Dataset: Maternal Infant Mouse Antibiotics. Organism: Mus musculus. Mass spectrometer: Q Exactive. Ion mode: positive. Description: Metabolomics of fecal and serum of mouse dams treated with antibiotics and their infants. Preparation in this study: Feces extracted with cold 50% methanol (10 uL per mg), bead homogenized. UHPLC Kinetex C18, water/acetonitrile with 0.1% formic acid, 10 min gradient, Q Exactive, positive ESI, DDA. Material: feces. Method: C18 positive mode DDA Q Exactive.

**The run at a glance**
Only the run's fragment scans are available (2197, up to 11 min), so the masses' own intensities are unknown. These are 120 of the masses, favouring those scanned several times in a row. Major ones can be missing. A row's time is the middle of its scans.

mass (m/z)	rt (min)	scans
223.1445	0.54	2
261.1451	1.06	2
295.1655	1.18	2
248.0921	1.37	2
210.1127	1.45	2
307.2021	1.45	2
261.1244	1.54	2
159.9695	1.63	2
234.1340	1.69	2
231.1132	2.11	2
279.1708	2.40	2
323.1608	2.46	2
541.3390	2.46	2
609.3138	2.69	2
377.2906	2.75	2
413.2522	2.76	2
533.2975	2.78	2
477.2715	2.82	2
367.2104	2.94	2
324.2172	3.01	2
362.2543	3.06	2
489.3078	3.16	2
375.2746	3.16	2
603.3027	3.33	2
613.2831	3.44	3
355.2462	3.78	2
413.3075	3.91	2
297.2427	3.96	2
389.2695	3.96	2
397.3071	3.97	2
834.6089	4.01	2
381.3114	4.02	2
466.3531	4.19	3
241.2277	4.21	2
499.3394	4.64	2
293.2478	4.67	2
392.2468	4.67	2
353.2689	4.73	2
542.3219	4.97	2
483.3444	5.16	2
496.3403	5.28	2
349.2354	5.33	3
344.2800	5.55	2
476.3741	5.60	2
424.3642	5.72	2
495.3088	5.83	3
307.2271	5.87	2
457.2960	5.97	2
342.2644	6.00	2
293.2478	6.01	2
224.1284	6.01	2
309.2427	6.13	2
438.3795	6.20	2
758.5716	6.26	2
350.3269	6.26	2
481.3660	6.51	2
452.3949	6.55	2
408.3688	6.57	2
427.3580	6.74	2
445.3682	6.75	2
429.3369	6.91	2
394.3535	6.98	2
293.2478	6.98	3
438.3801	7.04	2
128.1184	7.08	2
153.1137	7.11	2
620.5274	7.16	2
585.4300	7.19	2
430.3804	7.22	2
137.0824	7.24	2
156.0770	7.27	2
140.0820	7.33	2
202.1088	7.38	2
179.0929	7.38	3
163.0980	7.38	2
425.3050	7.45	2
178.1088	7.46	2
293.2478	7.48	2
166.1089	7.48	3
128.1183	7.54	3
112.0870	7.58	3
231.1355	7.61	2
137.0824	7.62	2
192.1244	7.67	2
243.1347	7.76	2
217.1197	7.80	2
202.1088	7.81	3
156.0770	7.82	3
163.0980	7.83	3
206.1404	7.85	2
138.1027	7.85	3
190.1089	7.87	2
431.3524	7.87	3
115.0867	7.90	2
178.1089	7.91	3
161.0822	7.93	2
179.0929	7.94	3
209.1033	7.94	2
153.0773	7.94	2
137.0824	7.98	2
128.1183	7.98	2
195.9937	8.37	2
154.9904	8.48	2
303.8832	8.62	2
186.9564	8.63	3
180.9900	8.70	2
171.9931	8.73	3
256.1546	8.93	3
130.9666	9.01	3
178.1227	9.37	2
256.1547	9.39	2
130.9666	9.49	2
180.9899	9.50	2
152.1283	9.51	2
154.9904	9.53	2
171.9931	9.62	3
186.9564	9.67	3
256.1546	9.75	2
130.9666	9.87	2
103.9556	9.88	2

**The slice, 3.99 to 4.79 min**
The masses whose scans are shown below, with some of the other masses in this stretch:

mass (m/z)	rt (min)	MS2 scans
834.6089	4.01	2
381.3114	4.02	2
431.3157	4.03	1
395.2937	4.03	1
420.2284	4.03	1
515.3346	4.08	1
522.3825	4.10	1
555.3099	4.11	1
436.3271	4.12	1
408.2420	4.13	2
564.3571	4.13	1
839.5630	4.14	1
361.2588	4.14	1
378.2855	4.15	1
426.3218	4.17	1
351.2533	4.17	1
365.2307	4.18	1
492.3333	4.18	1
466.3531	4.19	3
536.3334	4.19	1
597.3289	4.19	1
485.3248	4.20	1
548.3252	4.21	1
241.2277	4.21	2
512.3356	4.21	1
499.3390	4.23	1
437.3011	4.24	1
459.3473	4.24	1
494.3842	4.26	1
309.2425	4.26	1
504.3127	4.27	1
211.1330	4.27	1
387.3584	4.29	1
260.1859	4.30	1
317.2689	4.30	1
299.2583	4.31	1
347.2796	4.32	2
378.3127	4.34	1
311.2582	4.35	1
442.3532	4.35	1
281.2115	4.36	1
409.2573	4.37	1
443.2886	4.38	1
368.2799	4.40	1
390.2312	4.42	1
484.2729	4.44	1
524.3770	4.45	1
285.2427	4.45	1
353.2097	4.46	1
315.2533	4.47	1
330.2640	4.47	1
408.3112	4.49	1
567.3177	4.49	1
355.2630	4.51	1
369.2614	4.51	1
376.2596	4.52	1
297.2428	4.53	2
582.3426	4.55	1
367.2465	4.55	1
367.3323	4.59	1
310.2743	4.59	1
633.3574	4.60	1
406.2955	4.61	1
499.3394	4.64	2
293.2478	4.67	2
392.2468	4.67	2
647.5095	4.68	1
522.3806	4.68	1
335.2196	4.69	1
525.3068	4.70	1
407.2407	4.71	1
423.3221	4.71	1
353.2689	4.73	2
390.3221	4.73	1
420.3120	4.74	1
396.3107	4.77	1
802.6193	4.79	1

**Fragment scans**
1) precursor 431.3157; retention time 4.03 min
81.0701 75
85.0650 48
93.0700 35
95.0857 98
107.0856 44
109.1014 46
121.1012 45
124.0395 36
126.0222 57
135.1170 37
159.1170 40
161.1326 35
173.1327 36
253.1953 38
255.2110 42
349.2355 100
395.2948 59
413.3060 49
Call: Ion formula C27H43O4+; adduct and structure open. (p = 0.96).
Peak assignments:
  81.0701 C6H9+
  85.0650 C5H9O+
  93.0700 C7H9+
  95.0857 C7H11+
  107.0856 C8H11+
  109.1014 C8H13+
  135.1170 C10H15+
  159.1170 C12H15+
  161.1326 C12H17+
  173.1327 C13H17+
  253.1953 C19H25+
  255.2110 C19H27+
  395.2948 C27H39O2+ (loss of 2 H2O)
  413.3060 C27H41O3+ (loss of H2O)

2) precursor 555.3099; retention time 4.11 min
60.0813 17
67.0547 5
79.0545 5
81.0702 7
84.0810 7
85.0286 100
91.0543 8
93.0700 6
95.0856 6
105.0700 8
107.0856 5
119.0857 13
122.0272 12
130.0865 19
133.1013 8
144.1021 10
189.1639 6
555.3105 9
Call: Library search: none. Formula candidates: C28H47N2O7S+ 0.52. If C28H47N2O7S+: fragment formulas: 189.1639 C14H21+, 144.1021 C7H14NO2+, 133.1013 C10H13+, 130.0865 C6H12NO2+, 122.0272 C3H8NO2S+, 119.0857 C9H11+, 107.0856 C8H11+, 105.0700 C8H9+, 95.0856 C7H11+, 93.0700 C7H9+, 91.0543 C7H7+, 85.0286 C4H5O2+, 84.0810 C5H10N+, 81.0702 C6H9+, 79.0545 C6H7+, 67.0547 C5H7+, 60.0813 C3H10N+.

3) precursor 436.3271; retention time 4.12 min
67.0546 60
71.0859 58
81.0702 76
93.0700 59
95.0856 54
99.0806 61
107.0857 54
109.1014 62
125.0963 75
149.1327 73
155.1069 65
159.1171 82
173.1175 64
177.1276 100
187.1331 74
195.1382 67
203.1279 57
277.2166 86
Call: Likely formula C22H42O7 ([M+NH4]+, ion C22H46NO7+). (p = 0.85).
Peak assignments:
  67.0546 C5H7+
  71.0859 C5H11+
  81.0702 C6H9+
  93.0700 C7H9+
  95.0856 C7H11+
  99.0806 C6H11O+
  107.0857 C8H11+
  109.1014 C8H13+
  125.0963 C8H13O+
  149.1327 C11H17+
  155.1069 C9H15O2+
  159.1171 C12H15+
  173.1175 C9H17O3+
  177.1276 C12H17O+
  187.1331 C10H19O3+
  195.1382 C12H19O2+
  203.1279 C10H19O4+

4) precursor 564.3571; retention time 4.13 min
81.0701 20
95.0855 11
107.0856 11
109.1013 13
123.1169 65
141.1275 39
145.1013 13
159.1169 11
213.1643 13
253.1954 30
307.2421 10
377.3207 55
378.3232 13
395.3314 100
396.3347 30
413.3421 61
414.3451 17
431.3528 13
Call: Likely formula C28H50O8S ([M+NH4]+, ion C28H54NO8S+).

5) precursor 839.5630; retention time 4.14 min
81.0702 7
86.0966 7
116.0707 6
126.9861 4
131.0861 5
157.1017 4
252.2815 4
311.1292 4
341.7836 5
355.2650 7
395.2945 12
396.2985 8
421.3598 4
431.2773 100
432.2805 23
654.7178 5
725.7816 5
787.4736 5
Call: Ion formula probably C48H80NaO10+. This ion alone may not settle the call. (p = 0.82).
Peak assignments:
  81.0702 C6H9+
  131.0861 C10H11+
  157.1017 C12H13+
  311.1292 C19H19O4+
  395.2945 C27H39O2+
  431.2773 C24H40NaO5+

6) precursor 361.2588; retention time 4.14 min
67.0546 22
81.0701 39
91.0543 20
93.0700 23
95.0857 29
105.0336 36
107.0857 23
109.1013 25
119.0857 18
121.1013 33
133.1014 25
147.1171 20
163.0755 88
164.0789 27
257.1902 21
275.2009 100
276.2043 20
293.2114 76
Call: A weak lead: FA 18:1;O4 methyl ester, C19H36O6, [M+H]+. (p = 0.57).
Peak assignments:
  67.0546 C5H7+
  81.0701 C6H9+
  91.0543 C7H7+
  93.0700 C7H9+
  95.0857 C7H11+
  105.0336 C7H5O+
  107.0857 C8H11+
  109.1013 C8H13+
  119.0857 C9H11+
  133.1014 C10H13+
  147.1171 C11H15+
  163.0755 C10H11O2+
  257.1902 C18H25O+
  275.2009 C18H27O2+
  293.2114 C18H29O3+

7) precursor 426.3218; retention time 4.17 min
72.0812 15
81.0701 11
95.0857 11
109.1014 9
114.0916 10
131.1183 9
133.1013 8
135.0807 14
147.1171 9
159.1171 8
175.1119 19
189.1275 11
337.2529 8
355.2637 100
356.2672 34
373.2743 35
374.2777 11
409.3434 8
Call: [M+NH4]+ of C24H40O5: cholic acid, CC(CCC(=O)O)C1CCC2C3C(O)CC4CC(O)CCC4(C)C3CC(O)C12C, or an isomer much like it. (p = 0.95). Likely class: Steroids and steroid derivatives.
Peak assignments:
  81.0701 C6H9+
  95.0857 C7H11+
  109.1014 C8H13+
  133.1013 C10H13+
  135.0807 C9H11O+
  147.1171 C11H15+
  159.1171 C12H15+
  175.1119 C12H15O+
  189.1275 C13H17O+
  337.2529 C24H33O+
  355.2637 C24H35O2+
  373.2743 C24H37O3+ (loss of 2 H2O + NH3)
Structure candidates for C24H40O5 [M+NH4]+, most likely first:
  cholic acid, CC(CCC(=O)O)C1CCC2C3C(O)CC4CC(O)CCC4(C)C3CC(O)C12C: 0.44
  Muricholic acid, CC(CCC(=O)O)C1CCC2C3C(O)C(O)C4CC(O)CCC4(C)C3CCC12C: 0.10
  CC(CCC(=O)O)C1C(O)CC2C3C(O)CC4CCCCC4(C)C3CC(O)C21C: 0.07
  CC(CCC(=O)O)C1CC(O)C2C3CCC4CC(O)CCC4(C)C3C(O)CC12C: 0.05
  1,3,12-Trihydroxycholan-24-oic acid, CC(CCC(=O)O)C1CCC2C3CCC4CC(O)CC(O)C4(C)C3CC(O)C12C: 0.04
  not listed: 0.30

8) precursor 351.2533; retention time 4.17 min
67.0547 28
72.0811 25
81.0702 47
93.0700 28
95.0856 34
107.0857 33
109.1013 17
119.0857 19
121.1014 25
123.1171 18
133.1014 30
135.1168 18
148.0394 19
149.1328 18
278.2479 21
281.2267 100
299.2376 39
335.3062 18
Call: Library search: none. Formula: undetermined. Fragments with one fitting formula: 149.1328 C11H17+, 135.1168 C10H15+, 133.1014 C10H13+, 123.1171 C9H15+, 119.0857 C9H11+, 109.1013 C8H13+, 107.0857 C8H11+, 95.0856 C7H11+, 93.0700 C7H9+, 81.0702 C6H9+, 72.0811 C4H10N+, 67.0547 C5H7+.

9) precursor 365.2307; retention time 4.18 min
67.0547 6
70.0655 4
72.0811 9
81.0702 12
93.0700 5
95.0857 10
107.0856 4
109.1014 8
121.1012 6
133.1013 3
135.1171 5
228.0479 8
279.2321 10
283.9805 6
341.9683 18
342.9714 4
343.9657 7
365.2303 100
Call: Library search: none. Formula: undetermined. Fragments with one fitting formula: 135.1171 C10H15+, 133.1013 C10H13+, 109.1014 C8H13+, 107.0856 C8H11+, 95.0857 C7H11+, 93.0700 C7H9+, 81.0702 C6H9+, 72.0811 C4H10N+, 70.0655 C4H8N+, 67.0547 C5H7+. Possible markers: 70.0655 (proline immonium).

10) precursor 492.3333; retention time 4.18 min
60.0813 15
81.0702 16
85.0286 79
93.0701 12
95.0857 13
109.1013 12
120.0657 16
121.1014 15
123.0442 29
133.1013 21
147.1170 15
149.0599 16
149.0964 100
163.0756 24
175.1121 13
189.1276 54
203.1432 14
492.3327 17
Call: Likely formula C28H45NO6 ([M+H]+, ion C28H46NO6+). (p = 0.82). Likely class: Fatty Acyls. A better scan would help confirm this.
Peak assignments:
  60.0813 C3H10N+
  81.0702 C6H9+
  85.0286 C4H5O2+
  93.0701 C7H9+
  95.0857 C7H11+
  109.1013 C8H13+
  120.0657 C4H10NO3+
  123.0442 C7H7O2+
  133.1013 C10H13+
  147.1170 C11H15+
  149.0599 C9H9O2+
  149.0964 C10H13O+
  163.0756 C10H11O2+
  175.1121 C12H15O+
  189.1276 C13H17O+
  203.1432 C14H19O+
  492.3327 C28H46NO6+ precursor
Structure candidates for C28H45NO6 [M+H]+, most likely first:
  C[N+](C)(C)CC(CC(=O)[O-])OC(=O)CCCCCC=CCCCCCCCc1cc(O)cc(O)c1 (in silico): 0.14
  not listed: 0.86

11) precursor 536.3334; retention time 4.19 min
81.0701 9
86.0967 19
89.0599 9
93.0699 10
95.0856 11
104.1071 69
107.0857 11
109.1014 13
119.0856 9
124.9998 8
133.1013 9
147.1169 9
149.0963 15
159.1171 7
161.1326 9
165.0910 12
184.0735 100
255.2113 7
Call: A weak lead: LPC 18:2;O, C26H50NO8P, [M+H]+. A better scan would help confirm this. (p = 0.62).
Peak assignments:
  81.0701 C6H9+
  86.0967 C5H12N+
  89.0599 C4H9O2+
  93.0699 C7H9+
  95.0856 C7H11+
  104.1071 C5H14NO+
  107.0857 C8H11+
  109.1014 C8H13+
  119.0856 C9H11+
  124.9998 C2H6O4P+
  133.1013 C10H13+
  147.1169 C11H15+
  149.0963 C10H13O+
  159.1171 C12H15+
  161.1326 C12H17+
  165.0910 C10H13O2+
  184.0735 C5H15NO4P+
  255.2113 C19H27+

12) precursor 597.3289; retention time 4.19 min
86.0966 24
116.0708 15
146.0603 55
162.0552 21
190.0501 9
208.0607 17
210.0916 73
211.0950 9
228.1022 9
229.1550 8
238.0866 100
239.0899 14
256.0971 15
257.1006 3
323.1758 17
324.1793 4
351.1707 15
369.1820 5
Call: Ion formula probably C32H45N4O7+. This ion alone may not settle the call. (p = 0.78).
Peak assignments:
  86.0966 C5H12N+
  116.0708 C5H10NO2+
  146.0603 C9H8NO+
  162.0552 C9H8NO2+
  190.0501 C10H8NO3+
  208.0607 C10H10NO4+
  210.0916 C14H12NO+
  228.1022 C14H14NO2+
  229.1550 C11H21N2O3+
  238.0866 C15H12NO2+
  256.0971 C15H14NO3+
  323.1758 C20H23N2O2+
  351.1707 C21H23N2O3+
  369.1820 C21H25N2O4+

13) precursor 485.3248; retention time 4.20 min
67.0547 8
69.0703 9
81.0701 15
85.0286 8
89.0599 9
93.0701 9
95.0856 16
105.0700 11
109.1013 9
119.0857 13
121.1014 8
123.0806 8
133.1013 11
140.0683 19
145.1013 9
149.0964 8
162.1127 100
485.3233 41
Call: Ion formula probably C30H45O5+. A better scan would help confirm this. Much of the strong signal is not assigned to this ion.

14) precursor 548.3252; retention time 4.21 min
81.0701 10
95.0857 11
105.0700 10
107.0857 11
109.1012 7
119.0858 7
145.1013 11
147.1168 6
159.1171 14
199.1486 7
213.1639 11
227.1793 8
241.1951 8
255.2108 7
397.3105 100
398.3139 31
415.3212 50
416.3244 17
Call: Likely formula C27H46O8S ([M+NH4]+, ion C27H50NO8S+).

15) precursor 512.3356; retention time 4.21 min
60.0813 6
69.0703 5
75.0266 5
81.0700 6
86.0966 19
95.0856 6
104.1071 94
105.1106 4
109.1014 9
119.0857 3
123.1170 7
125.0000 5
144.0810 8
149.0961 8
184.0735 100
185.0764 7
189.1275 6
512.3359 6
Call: A weak lead: LPC 16:0;O, C24H50NO8P, [M+H]+. (p = 0.94).
Peak assignments:
  60.0813 C3H10N+
  69.0703 C5H9+
  81.0700 C6H9+
  86.0966 C5H12N+
  95.0856 C7H11+
  104.1071 C5H14NO+
  109.1014 C8H13+
  123.1170 C9H15+
  125.0000 C2H6O4P+
  144.0810 C10H10N+
  149.0961 C10H13O+
  184.0735 C5H15NO4P+
  189.1275 C13H17O+
  512.3359 C24H51NO8P+ precursor

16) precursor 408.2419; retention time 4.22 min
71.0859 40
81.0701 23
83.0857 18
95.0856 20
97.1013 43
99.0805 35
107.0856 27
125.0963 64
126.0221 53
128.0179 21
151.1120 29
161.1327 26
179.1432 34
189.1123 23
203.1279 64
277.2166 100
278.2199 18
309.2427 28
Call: Ion formula probably C19H38NO6S+. A better scan would help confirm this. (p = 0.78).
Peak assignments:
  71.0859 C5H11+
  81.0701 C6H9+
  83.0857 C6H11+
  95.0856 C7H11+
  97.1013 C7H13+
  99.0805 C6H11O+
  107.0856 C8H11+
  125.0963 C8H13O+
  151.1120 C10H15O+
  161.1327 C12H17+
  179.1432 C12H19O+
  189.1123 C9H17O4+
  203.1279 C10H19O4+
  277.2166 C18H29O2+
  309.2427 C19H33O3+

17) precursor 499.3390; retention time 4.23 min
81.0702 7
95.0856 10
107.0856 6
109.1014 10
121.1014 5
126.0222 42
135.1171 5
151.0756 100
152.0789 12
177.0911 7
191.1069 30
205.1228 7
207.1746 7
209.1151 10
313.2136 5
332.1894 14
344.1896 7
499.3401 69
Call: Likely formula C29H48O5 ([M+Na]+, ion C29H48NaO5+). This ion alone may not settle the call. (p = 0.74).
Peak assignments:
  81.0702 C6H9+
  95.0856 C7H11+
  107.0856 C8H11+
  109.1014 C8H13+
  135.1171 C10H15+
  151.0756 C9H11O2+
  177.0911 C11H13O2+
  191.1069 C12H15O2+
  205.1228 C13H17O2+
  207.1746 C14H23O+
  209.1151 C10H18NaO3+
  313.2136 C19H30NaO2+
  499.3401 C29H48NaO5+ precursor

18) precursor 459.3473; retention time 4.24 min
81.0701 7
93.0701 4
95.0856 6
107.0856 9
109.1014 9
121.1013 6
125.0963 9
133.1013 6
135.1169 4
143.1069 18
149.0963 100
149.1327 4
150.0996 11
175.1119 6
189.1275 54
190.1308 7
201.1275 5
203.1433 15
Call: Ion formula probably C29H47O4+. (p = 0.74).
Peak assignments:
  81.0701 C6H9+
  93.0701 C7H9+
  95.0856 C7H11+
  107.0856 C8H11+
  109.1014 C8H13+
  125.0963 C8H13O+
  133.1013 C10H13+
  135.1169 C10H15+
  143.1069 C8H15O2+
  149.0963 C10H13O+
  149.1327 C11H17+
  175.1119 C12H15O+
  189.1275 C13H17O+
  201.1275 C14H17O+
  203.1433 C14H19O+

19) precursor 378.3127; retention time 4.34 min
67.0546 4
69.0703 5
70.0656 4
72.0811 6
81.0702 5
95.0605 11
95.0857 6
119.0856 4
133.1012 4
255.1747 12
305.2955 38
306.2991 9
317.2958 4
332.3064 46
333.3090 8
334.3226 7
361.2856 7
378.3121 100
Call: Likely formula C22H39N3O2 ([M+H]+, ion C22H40N3O2+). (p = 0.80).
Peak assignments:
  67.0546 C5H7+
  69.0703 C5H9+
  70.0656 C4H8N+
  72.0811 C4H10N+
  81.0702 C6H9+
  95.0605 C5H7N2+
  95.0857 C7H11+
  119.0856 C9H11+
  133.1012 C10H13+
  305.2955 C20H37N2+ (loss of C2H3NO2)
  317.2958 C21H37N2+ (loss of CH3NO2)
  332.3064 C21H38N3+ (loss of CH2O2)
  334.3226 C21H40N3+ (loss of CO2)
  361.2856 C22H37N2O2+ (loss of NH3)
  378.3121 C22H40N3O2+ precursor

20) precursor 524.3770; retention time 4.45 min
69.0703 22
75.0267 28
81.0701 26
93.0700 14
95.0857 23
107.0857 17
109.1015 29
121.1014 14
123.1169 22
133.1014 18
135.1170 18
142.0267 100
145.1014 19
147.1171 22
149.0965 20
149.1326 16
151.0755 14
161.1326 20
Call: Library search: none. Formula candidates: C30H54NO4S+ 0.87. If right, neutral C30H53NO4S, [M+H]+. If C30H54NO4S+: peaks explained: 161.1326 C12H17+, 151.0755 C9H11O2+, 149.1326 C11H17+, 149.0965 C10H13O+, 147.1171 C11H15+, 145.1014 C11H13+, 135.1170 C10H15+, 133.1014 C10H13+, 123.1169 C9H15+, 109.1015 C8H13+, 107.0857 C8H11+, 95.0857 C7H11+, 93.0700 C7H9+, 81.0701 C6H9+, 75.0267 C3H7S+, 69.0703 C5H9+.

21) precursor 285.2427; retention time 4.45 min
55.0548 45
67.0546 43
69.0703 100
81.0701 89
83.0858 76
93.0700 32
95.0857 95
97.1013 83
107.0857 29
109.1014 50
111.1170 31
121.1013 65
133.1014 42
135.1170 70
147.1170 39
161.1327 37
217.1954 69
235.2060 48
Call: Ion formula C17H33O3+; adduct and structure open. (p = 1.00). Likely class: Fatty Acyls.
Peak assignments:
  55.0548 C4H7+
  67.0546 C5H7+
  69.0703 C5H9+
  81.0701 C6H9+
  83.0858 C6H11+
  93.0700 C7H9+
  95.0857 C7H11+
  97.1013 C7H13+
  107.0857 C8H11+
  109.1014 C8H13+
  111.1170 C8H15+
  133.1014 C10H13+
  135.1170 C10H15+
  147.1170 C11H15+
  217.1954 C16H25+
  235.2060 C16H27O+

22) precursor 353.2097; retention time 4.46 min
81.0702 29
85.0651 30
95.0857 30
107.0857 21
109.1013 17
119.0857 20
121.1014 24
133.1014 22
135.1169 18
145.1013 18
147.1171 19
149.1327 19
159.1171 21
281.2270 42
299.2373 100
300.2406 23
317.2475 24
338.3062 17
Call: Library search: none. Formula: undetermined. Fragments with one fitting formula: 159.1171 C12H15+, 149.1327 C11H17+, 147.1171 C11H15+, 145.1013 C11H13+, 135.1169 C10H15+, 133.1014 C10H13+, 119.0857 C9H11+, 109.1013 C8H13+, 107.0857 C8H11+, 95.0857 C7H11+, 85.0651 C5H9O+, 81.0702 C6H9+.

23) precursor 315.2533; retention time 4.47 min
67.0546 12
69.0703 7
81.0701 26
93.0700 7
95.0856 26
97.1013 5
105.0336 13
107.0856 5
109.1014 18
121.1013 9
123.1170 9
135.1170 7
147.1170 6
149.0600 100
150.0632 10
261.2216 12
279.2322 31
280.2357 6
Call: Likely formula C18H34O4 ([M+H]+, ion C18H35O4+). (p = 0.77).
Peak assignments:
  67.0546 C5H7+
  69.0703 C5H9+
  81.0701 C6H9+
  93.0700 C7H9+
  95.0856 C7H11+
  97.1013 C7H13+
  105.0336 C7H5O+
  107.0856 C8H11+
  109.1014 C8H13+
  123.1170 C9H15+
  135.1170 C10H15+
  147.1170 C11H15+
  261.2216 C18H29O+ (loss of 3 H2O)
  279.2322 C18H31O2+ (loss of 2 H2O)

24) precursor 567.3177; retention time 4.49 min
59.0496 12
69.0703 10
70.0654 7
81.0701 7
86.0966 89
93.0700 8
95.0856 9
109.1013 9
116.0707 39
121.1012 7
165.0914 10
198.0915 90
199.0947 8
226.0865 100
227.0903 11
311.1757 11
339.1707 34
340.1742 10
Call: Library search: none. Formula: undetermined. Fragments with one fitting formula: 165.0914 C10H13O2+, 116.0707 C5H10NO2+, 109.1013 C8H13+, 95.0856 C7H11+, 93.0700 C7H9+, 86.0966 C5H12N+, 81.0701 C6H9+, 70.0654 C4H8N+, 69.0703 C5H9+, 59.0496 C3H7O+.

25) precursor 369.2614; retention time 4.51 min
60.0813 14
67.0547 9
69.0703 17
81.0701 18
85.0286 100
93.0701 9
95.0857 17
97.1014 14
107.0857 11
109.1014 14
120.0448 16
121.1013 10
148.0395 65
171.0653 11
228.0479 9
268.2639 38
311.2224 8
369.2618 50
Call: Ion formula probably C19H38NaO5+. (p = 0.54).
Peak assignments:
  67.0547 C5H7+
  69.0703 C5H9+
  81.0701 C6H9+
  85.0286 C4H5O2+
  93.0701 C7H9+
  95.0857 C7H11+
  97.1014 C7H13+
  107.0857 C8H11+
  109.1014 C8H13+
  369.2618 C19H38NaO5+ precursor

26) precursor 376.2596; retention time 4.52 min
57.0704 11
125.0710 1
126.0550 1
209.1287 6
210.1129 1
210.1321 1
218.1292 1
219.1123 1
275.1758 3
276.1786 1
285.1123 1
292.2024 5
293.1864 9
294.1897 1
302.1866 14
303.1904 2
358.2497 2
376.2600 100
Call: Likely CC(C)(C)C(=O)Nc1cc(NC(=O)C(C)(C)C)cc(NC(=O)C(C)(C)C)c1 (C21H33N3O3, [M+H]+). (p = 0.76). Likely class: Benzene and substituted derivatives.
Peak assignments:
  57.0704 C4H9+ (piece *C(C)(C)C)
  126.0550 C6H8NO2+
  209.1287 C11H17N2O2+
  210.1129 C11H16NO3+
  218.1292 C12H16N3O+
  219.1123 C12H15N2O2+
  275.1758 C16H23N2O2+ (piece *c1cc(NC(=O)C(C)(C)C)cc(NC(=O)C(C)(C)C)c1)
  292.2024 C16H26N3O2+ (piece *Nc1cc(NC(=O)C(C)(C)C)cc(NC(=O)C(C)(C)C)c1)
  293.1864 C16H25N2O3+ (loss of C5H9N)
  302.1866 C17H24N3O2+ (loss of C4H10O)
  358.2497 C21H32N3O2+ (loss of H2O)
  376.2600 C21H34N3O3+ precursor
Structure candidates for C21H33N3O3 [M+H]+, most likely first:
  CC(C)(C)C(=O)Nc1cc(NC(=O)C(C)(C)C)cc(NC(=O)C(C)(C)C)c1: 0.76
  not listed: 0.24

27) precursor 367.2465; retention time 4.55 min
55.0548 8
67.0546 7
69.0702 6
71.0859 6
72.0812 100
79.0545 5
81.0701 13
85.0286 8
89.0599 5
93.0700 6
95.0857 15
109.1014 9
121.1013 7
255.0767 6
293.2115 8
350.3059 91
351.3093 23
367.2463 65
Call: Ion formula probably C19H36NaO5+. A better scan would help confirm this.

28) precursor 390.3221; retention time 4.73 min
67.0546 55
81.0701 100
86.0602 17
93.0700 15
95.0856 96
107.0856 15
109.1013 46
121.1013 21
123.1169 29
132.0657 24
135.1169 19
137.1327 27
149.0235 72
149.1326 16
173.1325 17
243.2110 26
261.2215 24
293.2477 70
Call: Ion formula probably C21H44NO5+. (p = 0.69).
Peak assignments:
  67.0546 C5H7+
  81.0701 C6H9+
  93.0700 C7H9+
  95.0856 C7H11+
  107.0856 C8H11+
  109.1013 C8H13+
  123.1169 C9H15+
  135.1169 C10H15+
  137.1327 C10H17+
  149.1326 C11H17+
  173.1325 C13H17+
  243.2110 C18H27+
  261.2215 C18H29O+
  293.2477 C19H33O2+

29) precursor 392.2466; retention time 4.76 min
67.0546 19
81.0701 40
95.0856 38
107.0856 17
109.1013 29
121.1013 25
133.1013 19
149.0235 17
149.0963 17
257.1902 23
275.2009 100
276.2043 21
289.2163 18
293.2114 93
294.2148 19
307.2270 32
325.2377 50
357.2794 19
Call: Likely formula C19H34O5S ([M+NH4]+, ion C19H38NO5S+). A better scan would help confirm this. (p = 0.71).
Peak assignments:
  67.0546 C5H7+
  81.0701 C6H9+
  95.0856 C7H11+
  107.0856 C8H11+
  109.1013 C8H13+
  133.1013 C10H13+
  149.0235 C8H5O3+
  149.0963 C10H13O+
  257.1902 C18H25O+
  275.2009 C18H27O2+
  289.2163 C19H29O2+
  293.2114 C18H29O3+
  307.2270 C19H31O3+
  325.2377 C19H33O4+

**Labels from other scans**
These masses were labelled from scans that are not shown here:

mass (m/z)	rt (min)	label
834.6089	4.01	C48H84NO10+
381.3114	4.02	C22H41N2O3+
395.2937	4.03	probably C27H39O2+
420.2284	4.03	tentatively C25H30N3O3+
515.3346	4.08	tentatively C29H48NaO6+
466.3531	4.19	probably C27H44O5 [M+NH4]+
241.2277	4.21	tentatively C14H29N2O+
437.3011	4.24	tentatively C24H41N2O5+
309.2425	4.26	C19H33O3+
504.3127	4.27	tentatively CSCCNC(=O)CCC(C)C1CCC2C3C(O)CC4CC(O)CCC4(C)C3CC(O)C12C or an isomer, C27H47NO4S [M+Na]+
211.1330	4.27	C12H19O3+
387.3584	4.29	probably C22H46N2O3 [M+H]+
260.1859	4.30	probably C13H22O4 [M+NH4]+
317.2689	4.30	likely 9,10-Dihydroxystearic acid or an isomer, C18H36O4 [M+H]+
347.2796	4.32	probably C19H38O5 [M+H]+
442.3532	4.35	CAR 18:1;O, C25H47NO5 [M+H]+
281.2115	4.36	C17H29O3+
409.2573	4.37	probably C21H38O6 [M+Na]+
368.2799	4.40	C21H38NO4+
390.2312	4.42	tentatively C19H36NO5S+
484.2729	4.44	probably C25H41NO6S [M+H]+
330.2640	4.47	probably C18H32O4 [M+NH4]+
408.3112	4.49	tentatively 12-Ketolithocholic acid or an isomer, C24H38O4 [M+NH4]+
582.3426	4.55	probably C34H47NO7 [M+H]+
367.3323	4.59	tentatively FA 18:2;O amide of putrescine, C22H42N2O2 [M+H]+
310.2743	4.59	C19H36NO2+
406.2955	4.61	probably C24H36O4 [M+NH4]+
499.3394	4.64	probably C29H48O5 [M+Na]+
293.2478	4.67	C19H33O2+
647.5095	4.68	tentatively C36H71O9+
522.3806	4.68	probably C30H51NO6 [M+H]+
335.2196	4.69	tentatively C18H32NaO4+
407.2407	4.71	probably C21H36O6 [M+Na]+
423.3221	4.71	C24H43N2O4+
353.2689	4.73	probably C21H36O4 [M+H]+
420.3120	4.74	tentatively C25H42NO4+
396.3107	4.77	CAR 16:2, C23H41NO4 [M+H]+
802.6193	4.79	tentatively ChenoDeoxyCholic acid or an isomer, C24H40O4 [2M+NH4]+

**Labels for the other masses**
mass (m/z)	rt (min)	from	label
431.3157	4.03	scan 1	C27H43O4+
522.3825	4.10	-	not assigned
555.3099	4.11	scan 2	not assigned
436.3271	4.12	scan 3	probably C22H42O7 [M+NH4]+
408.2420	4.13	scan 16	tentatively C19H38NO6S+
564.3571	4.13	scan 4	probably C28H50O8S [M+NH4]+
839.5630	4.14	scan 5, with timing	probably [2M+Na]+ of the molecule that gives 426.3218 (cholic acid or an isomer)
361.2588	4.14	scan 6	tentatively FA 18:1;O4 methyl ester, C19H36O6 [M+H]+
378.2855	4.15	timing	probably [M+NH4]+ of the molecule that gives 361.2588 (tentatively FA 18:1;O4 methyl ester)
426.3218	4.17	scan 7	cholic acid or an isomer, C24H40O5 [M+NH4]+
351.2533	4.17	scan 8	not assigned
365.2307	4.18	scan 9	not assigned
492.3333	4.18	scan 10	probably C28H45NO6 [M+H]+
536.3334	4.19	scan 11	tentatively LPC 18:2;O, C26H50NO8P [M+H]+
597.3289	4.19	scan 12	tentatively C32H45N4O7+
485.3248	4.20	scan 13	tentatively C30H45O5+ (the spectrum may be mixed)
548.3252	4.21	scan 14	probably C27H46O8S [M+NH4]+
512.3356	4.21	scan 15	tentatively LPC 16:0;O, C24H50NO8P [M+H]+
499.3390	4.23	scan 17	probably C29H48O5 [M+Na]+
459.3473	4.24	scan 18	tentatively C29H47O4+
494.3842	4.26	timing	probably [M+NH4]+ of the molecule that gives 499.3390 (C29H48O5)
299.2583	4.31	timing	probably [M+H-H2O]+ of the molecule that gives 317.2689 (likely 9,10-Dihydroxystearic acid or an isomer)
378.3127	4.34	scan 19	probably C22H39N3O2 [M+H]+
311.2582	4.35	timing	probably [M+H-2H2O]+ of the molecule that gives 347.2796 (C19H38O5)
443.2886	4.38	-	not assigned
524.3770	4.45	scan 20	not assigned
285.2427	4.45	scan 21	C17H33O3+
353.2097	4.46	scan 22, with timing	probably [M+K]+ of the molecule that gives 315.2533 (C18H34O4)
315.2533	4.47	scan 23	probably C18H34O4 [M+H]+
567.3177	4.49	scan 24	not assigned
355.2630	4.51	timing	probably [M+H-2H2O]+ of the molecule that gives 408.3112 (tentatively 12-Ketolithocholic acid or an isomer)
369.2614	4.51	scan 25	tentatively C19H38NaO5+
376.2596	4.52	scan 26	likely CC(C)(C)C(=O)Nc1cc(NC(=O)C(C)(C)C)cc(NC(=O)C(C)(C)C)c1, C21H33N3O3 [M+H]+, usually a lab contaminant
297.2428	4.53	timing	probably [M+H-H2O]+ of the molecule that gives 315.2533 (C18H34O4)
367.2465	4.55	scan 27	tentatively C19H36NaO5+
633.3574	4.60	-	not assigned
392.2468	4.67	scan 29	probably C19H34O5S [M+NH4]+
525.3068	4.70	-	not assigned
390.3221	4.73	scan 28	tentatively C21H44NO5+

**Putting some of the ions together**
- At 4.14 min, 2 masses probably come from one molecule, tentatively FA 18:1;O4 methyl ester (C19H36O6): 361.2588 [M+H]+ and 378.2855 [M+NH4]+.
- At 4.17 min, 2 masses probably come from one molecule, cholic acid or an isomer (C24H40O5): 426.3218 [M+NH4]+ and 839.5630 [2M+Na]+.
- At 4.23 min, 2 masses probably come from one molecule, C29H48O5: 499.3390 [M+Na]+ and 494.3842 [M+NH4]+.
- At 4.30 min, 2 masses probably come from one molecule, likely 9,10-Dihydroxystearic acid or an isomer (C18H36O4): 317.2689 [M+H]+ and 299.2583 [M+H-H2O]+.
- At 4.32 min, 2 masses probably come from one molecule, C19H38O5: 347.2796 [M+H]+ and 311.2582 [M+H-2H2O]+.
- At 4.47 min, 3 masses probably come from one molecule, C18H34O4: 315.2533 [M+H]+, 353.2097 [M+K]+ and 297.2428 [M+H-H2O]+.
- At 4.49 min, 2 masses probably come from one molecule, tentatively 12-Ketolithocholic acid or an isomer (C24H38O4): 408.3112 [M+NH4]+ and 355.2630 [M+H-2H2O]+.